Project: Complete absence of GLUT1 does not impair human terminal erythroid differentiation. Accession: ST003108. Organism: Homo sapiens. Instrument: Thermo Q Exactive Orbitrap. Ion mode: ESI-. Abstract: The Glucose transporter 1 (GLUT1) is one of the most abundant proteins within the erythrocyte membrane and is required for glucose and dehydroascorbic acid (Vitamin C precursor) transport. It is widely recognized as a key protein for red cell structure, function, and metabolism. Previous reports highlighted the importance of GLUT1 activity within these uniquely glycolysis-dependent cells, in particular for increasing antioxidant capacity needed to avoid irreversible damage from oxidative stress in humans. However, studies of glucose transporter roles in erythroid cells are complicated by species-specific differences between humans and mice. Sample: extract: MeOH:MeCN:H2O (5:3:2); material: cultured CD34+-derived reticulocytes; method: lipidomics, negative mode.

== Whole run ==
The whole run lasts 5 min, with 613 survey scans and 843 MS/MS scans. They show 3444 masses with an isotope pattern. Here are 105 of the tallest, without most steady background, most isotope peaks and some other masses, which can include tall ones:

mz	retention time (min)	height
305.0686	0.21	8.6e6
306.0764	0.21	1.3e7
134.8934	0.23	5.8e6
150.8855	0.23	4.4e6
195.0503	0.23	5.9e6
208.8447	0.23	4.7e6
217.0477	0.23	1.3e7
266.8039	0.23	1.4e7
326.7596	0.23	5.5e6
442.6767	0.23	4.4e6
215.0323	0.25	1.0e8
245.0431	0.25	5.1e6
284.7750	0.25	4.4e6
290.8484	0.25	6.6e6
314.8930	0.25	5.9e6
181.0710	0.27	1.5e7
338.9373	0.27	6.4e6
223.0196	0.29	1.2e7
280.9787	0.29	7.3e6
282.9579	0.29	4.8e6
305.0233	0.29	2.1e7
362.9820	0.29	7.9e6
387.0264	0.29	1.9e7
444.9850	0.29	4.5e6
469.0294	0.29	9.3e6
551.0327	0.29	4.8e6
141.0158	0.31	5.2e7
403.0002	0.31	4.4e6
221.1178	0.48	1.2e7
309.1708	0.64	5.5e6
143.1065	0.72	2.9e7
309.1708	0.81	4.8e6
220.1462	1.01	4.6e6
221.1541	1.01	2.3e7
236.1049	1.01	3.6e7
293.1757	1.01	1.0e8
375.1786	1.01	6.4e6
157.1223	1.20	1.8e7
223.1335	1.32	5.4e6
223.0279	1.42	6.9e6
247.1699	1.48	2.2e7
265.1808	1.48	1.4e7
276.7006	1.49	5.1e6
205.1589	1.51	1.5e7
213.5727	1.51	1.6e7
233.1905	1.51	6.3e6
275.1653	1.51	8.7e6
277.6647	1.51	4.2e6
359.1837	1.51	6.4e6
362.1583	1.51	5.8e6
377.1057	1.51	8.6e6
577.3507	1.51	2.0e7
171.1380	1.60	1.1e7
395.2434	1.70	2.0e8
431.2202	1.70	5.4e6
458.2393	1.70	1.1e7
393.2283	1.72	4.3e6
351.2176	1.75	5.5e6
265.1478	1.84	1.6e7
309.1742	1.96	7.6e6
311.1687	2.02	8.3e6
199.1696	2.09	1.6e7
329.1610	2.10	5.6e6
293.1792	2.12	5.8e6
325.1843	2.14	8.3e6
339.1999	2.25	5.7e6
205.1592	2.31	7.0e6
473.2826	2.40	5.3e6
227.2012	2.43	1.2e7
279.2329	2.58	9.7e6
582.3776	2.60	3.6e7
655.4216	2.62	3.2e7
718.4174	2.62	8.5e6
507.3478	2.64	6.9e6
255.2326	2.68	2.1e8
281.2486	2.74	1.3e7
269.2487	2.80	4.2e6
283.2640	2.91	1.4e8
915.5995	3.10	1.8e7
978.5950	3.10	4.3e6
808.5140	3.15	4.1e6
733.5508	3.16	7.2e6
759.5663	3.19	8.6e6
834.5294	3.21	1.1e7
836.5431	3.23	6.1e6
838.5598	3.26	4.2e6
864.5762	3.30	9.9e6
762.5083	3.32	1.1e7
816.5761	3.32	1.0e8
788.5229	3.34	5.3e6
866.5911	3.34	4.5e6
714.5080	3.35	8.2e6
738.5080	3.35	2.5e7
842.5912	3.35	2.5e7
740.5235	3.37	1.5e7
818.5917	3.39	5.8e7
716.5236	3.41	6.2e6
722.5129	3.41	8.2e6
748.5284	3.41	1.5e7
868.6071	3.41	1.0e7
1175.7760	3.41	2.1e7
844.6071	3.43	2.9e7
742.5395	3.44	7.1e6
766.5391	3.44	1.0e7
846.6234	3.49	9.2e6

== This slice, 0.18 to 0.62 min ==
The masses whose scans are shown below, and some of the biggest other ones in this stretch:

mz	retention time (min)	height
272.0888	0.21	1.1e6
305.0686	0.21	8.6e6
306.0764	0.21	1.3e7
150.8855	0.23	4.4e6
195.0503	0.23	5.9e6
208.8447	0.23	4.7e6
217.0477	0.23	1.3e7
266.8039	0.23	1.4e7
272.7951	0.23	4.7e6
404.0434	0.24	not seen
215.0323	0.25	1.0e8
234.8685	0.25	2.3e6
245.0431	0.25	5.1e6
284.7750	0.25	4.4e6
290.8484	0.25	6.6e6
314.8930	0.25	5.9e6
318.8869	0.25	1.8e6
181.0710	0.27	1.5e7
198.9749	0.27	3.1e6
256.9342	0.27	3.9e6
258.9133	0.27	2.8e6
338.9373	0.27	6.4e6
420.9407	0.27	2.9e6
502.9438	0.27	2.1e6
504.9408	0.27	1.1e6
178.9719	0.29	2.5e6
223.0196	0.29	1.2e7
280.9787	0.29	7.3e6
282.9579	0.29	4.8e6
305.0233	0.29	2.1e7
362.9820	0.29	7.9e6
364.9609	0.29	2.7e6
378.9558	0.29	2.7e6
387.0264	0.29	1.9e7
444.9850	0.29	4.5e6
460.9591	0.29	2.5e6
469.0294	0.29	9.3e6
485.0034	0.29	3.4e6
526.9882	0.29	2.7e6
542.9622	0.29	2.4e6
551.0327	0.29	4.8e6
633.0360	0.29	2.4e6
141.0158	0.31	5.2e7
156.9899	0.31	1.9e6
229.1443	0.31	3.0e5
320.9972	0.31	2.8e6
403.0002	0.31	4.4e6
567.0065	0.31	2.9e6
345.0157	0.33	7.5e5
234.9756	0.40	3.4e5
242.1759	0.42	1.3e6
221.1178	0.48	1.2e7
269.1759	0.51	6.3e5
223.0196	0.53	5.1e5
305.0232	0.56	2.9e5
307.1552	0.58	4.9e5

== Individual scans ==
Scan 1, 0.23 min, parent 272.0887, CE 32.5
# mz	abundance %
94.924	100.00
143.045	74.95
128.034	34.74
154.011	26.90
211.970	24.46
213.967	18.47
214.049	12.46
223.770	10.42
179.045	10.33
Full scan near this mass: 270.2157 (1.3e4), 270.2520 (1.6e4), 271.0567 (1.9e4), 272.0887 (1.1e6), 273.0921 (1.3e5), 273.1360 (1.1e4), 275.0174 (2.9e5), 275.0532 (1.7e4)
Composition C10H14N3O6-; not identified further. Estimated probability 0.98. Likely class: Carboxylic acids and derivatives. A better scan would help confirm this.
Peak assignments:
  214.049: C9H10O6-•
  179.045: C8H7N2O3- loss of C2H7NO3
  143.045: C5H7N2O3-
  128.034: C5H6NO3-

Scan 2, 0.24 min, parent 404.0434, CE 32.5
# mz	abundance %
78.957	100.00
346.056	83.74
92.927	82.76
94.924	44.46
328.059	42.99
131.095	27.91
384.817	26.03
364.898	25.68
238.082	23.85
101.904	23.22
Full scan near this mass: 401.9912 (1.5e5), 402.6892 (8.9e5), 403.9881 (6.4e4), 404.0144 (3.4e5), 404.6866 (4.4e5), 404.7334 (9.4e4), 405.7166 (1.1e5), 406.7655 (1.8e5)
Likely inorganic or metal-containing ion. Estimated probability 0.65.

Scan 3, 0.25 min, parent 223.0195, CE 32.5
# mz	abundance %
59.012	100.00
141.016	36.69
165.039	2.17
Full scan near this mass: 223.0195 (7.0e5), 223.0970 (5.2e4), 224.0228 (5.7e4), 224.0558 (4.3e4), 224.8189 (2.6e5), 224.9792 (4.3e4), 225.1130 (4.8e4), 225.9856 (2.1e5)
Reads as salt cluster ion (C6H9O6Na2-). Estimated probability 0.97.

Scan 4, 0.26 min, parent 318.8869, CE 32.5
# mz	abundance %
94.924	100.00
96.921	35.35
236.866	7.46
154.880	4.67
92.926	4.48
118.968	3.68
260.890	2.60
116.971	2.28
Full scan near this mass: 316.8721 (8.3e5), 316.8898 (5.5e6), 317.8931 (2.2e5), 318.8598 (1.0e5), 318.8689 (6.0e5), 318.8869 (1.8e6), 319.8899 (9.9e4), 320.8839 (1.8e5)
Likely inorganic or metal-containing ion. Estimated probability 0.80.

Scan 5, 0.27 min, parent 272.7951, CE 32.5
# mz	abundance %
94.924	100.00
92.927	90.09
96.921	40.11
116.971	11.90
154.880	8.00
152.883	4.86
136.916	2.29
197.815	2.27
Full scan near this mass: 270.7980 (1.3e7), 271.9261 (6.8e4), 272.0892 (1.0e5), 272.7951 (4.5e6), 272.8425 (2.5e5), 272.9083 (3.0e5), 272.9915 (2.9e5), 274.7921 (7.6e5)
Likely inorganic or metal-containing ion. Estimated probability 0.80.

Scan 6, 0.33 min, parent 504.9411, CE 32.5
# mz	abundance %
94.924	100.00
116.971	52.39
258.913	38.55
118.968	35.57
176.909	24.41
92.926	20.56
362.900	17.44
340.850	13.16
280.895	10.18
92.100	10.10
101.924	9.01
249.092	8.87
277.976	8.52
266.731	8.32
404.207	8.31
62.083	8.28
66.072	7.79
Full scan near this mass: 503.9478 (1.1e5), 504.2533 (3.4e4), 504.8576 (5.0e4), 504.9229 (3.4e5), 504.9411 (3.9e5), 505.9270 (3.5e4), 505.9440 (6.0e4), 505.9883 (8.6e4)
Likely inorganic or metal-containing ion. Estimated probability 0.80. The spectrum may be mixed.

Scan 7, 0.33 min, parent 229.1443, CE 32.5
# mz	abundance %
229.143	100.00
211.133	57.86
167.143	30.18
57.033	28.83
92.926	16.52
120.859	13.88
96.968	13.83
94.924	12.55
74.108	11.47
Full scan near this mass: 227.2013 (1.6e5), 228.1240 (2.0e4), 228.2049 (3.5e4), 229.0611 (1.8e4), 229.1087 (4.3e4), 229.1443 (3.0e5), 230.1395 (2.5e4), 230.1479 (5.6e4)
[M-H]- of C12H22O4; a weak lead is Dodecanedioic acid, O=C(O)CCCCCCCCCCC(=O)O or something close to it.

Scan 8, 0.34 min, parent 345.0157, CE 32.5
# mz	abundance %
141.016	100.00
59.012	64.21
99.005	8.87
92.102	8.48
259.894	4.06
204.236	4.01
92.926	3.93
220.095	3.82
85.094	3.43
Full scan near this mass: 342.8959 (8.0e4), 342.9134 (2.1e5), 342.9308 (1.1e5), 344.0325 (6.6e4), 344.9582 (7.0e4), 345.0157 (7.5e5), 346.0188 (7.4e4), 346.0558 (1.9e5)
Reads as salt cluster ion (C8H13O9Na4-). Estimated probability 0.91.

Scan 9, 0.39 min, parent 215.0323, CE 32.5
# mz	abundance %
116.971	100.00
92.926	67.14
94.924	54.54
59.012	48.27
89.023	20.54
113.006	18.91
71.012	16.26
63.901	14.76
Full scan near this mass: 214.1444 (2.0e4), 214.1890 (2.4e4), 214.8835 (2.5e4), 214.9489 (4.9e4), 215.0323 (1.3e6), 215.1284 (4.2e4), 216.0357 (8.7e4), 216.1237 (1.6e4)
Likely inorganic or metal-containing ion. Estimated probability 0.80.

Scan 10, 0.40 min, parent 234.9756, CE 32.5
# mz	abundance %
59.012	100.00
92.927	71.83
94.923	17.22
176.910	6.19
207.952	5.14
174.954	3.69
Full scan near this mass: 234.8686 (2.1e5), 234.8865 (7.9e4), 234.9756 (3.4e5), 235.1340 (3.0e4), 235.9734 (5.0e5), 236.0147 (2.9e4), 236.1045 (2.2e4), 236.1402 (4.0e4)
Likely inorganic or metal-containing ion. Estimated probability 0.80. The spectrum may be mixed.

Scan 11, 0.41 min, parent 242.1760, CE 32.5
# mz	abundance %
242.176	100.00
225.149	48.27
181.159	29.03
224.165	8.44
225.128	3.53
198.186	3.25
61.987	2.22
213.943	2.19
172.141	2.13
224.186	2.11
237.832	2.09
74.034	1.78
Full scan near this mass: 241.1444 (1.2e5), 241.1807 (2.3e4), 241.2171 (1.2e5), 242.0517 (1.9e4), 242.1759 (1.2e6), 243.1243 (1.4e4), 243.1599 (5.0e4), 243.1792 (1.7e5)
Likely formula C13H25NO3 ([M-H]-, ion C13H24NO3-). Estimated probability 0.99. Likely class: Fatty Acyls.
Peak assignments:
  242.176: C13H24NO3- (precursor)
  225.149: C13H21O3- loss of NH3
  224.165: C13H22NO2- loss of H2O
  198.186: C12H24NO- loss of CO2
  181.159: C12H21O- loss of CH3NO2
Structure candidates for C13H25NO3 [M-H]-, most likely first:
  13-amino-13-oxotridecanoic acid, NC(=O)CCCCCCCCCCCC(=O)O (in silico): 17%
  other: 83%

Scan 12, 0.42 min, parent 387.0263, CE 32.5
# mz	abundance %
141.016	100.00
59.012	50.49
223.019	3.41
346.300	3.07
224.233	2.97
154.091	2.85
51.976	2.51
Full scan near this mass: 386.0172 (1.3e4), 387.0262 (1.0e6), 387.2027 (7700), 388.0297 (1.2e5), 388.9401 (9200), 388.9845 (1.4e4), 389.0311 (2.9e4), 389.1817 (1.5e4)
Reads as salt cluster ion (C10H15O10Na4-). Estimated probability 0.86.

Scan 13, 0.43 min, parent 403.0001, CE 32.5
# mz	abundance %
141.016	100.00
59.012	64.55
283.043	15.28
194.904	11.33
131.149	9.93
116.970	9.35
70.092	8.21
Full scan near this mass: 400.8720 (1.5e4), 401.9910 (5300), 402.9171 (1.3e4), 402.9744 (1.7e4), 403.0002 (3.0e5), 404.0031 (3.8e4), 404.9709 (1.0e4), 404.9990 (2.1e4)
Reads as salt cluster ion (C8H15O12PNa3-). Estimated probability 0.97.

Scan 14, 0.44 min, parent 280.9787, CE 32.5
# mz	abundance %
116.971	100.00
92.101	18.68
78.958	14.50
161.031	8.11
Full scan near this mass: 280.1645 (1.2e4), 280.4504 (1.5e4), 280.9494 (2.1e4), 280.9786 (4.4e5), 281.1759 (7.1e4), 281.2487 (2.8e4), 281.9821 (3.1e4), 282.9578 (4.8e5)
Likely inorganic or metal-containing ion. Estimated probability 0.80.

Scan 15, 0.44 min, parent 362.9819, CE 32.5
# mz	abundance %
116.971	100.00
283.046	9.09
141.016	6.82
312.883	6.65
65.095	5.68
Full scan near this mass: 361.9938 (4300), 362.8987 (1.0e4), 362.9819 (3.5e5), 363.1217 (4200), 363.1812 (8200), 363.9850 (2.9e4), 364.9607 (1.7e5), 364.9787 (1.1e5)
Likely inorganic or metal-containing ion. Estimated probability 0.65.

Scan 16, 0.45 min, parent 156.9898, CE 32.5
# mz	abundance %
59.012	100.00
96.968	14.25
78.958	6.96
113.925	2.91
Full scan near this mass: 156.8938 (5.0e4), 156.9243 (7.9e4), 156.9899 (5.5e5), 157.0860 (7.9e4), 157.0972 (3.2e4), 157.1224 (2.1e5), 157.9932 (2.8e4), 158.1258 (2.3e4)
Precursor loses C2H4O2 to 96.968, H3PO4 to 59.012. No confident formula. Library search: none.

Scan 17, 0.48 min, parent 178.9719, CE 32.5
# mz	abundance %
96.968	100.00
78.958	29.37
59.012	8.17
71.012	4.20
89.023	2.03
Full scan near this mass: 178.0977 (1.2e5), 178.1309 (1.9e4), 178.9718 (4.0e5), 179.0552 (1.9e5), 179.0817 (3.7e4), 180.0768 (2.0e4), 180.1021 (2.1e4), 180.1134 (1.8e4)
Reads as salt cluster ion (C2H5O6PNa-). Estimated probability 0.96.

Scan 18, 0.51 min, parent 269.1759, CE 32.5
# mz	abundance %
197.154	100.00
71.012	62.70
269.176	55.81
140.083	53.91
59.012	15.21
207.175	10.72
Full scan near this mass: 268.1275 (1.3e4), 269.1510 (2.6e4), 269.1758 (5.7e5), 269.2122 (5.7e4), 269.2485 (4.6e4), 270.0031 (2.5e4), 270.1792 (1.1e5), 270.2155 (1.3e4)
Composition C15H25O4-; not identified further. Estimated probability 0.97.
Peak assignments:
  269.176: C15H25O4- (precursor)
  207.175: C14H23O- loss of CH2O3
  197.154: C12H21O2- loss of C3H4O2

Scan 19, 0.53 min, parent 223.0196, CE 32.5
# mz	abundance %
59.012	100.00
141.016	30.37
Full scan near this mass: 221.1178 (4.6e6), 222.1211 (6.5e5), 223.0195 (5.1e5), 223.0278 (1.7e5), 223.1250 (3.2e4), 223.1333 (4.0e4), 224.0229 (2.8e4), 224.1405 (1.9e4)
Reads as salt cluster ion (C6H9O6Na2-). Estimated probability 0.97.

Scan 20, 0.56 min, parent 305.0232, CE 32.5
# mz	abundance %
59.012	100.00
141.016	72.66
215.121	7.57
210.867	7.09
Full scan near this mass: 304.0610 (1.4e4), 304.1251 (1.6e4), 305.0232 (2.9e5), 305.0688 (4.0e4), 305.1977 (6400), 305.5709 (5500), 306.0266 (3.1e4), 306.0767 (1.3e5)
Reads as salt cluster ion (C8H12O8Na3-). A better scan would help confirm this. Estimated probability 0.95.

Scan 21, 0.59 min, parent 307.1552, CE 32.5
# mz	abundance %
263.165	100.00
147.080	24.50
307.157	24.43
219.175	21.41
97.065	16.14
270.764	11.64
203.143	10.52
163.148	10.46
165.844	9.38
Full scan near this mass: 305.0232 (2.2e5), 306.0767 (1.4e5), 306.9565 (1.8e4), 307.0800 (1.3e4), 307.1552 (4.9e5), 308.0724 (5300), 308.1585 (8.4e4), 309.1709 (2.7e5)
Composition C17H23O5-; not identified further. Estimated probability 0.98.
Peak assignments:
  307.157: C17H23O5- (precursor)
  263.165: C16H23O3- loss of CO2
  219.175: C15H23O- loss of C2O4
  203.143: C14H19O-
  163.148: C12H19-
  147.080: C10H11O-
  97.065: C6H9O-

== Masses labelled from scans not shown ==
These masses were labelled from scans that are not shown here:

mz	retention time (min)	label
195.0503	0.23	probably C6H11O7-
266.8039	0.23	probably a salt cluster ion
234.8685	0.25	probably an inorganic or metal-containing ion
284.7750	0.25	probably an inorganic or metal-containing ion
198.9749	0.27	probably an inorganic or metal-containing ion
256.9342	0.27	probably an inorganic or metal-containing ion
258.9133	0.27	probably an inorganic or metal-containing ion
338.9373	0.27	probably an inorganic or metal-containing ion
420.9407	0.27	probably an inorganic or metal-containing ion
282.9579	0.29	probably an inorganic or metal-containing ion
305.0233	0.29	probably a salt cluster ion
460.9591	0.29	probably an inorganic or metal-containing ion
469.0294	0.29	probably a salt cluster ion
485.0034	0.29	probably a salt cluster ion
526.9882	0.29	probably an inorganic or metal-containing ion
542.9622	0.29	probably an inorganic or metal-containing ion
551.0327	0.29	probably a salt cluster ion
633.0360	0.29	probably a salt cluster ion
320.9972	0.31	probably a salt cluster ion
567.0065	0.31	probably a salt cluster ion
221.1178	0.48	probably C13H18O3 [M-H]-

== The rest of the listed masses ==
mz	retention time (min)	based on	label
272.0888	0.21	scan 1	probably C10H14N3O6-
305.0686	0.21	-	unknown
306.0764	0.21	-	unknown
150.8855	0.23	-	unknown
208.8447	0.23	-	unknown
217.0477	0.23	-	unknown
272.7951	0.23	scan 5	probably an inorganic or metal-containing ion
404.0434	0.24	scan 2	probably an inorganic or metal-containing ion (not in the survey scan, so doubtful)
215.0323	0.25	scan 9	probably an inorganic or metal-containing ion
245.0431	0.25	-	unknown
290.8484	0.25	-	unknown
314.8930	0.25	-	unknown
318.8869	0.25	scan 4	probably an inorganic or metal-containing ion
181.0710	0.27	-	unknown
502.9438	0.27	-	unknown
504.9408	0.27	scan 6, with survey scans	probably an isotope peak of 502.9438
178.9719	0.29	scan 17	probably a salt cluster ion
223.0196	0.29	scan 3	probably a salt cluster ion
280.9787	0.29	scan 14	probably an inorganic or metal-containing ion
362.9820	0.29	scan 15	probably an inorganic or metal-containing ion
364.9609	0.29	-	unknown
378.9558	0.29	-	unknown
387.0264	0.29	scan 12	probably a salt cluster ion
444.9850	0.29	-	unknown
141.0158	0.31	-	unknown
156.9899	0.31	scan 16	unknown
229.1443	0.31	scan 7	tentatively Dodecanedioic acid or an isomer, C12H22O4 [M-H]-
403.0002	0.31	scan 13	probably a salt cluster ion
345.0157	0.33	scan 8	probably a salt cluster ion
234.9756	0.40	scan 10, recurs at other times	probably an inorganic or metal-containing ion (perhaps background, or a peak's tail)
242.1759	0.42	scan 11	probably C13H25NO3 [M-H]-
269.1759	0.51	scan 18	C15H25O4-
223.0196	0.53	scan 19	probably a salt cluster ion
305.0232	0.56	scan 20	probably a salt cluster ion
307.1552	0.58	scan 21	C17H23O5-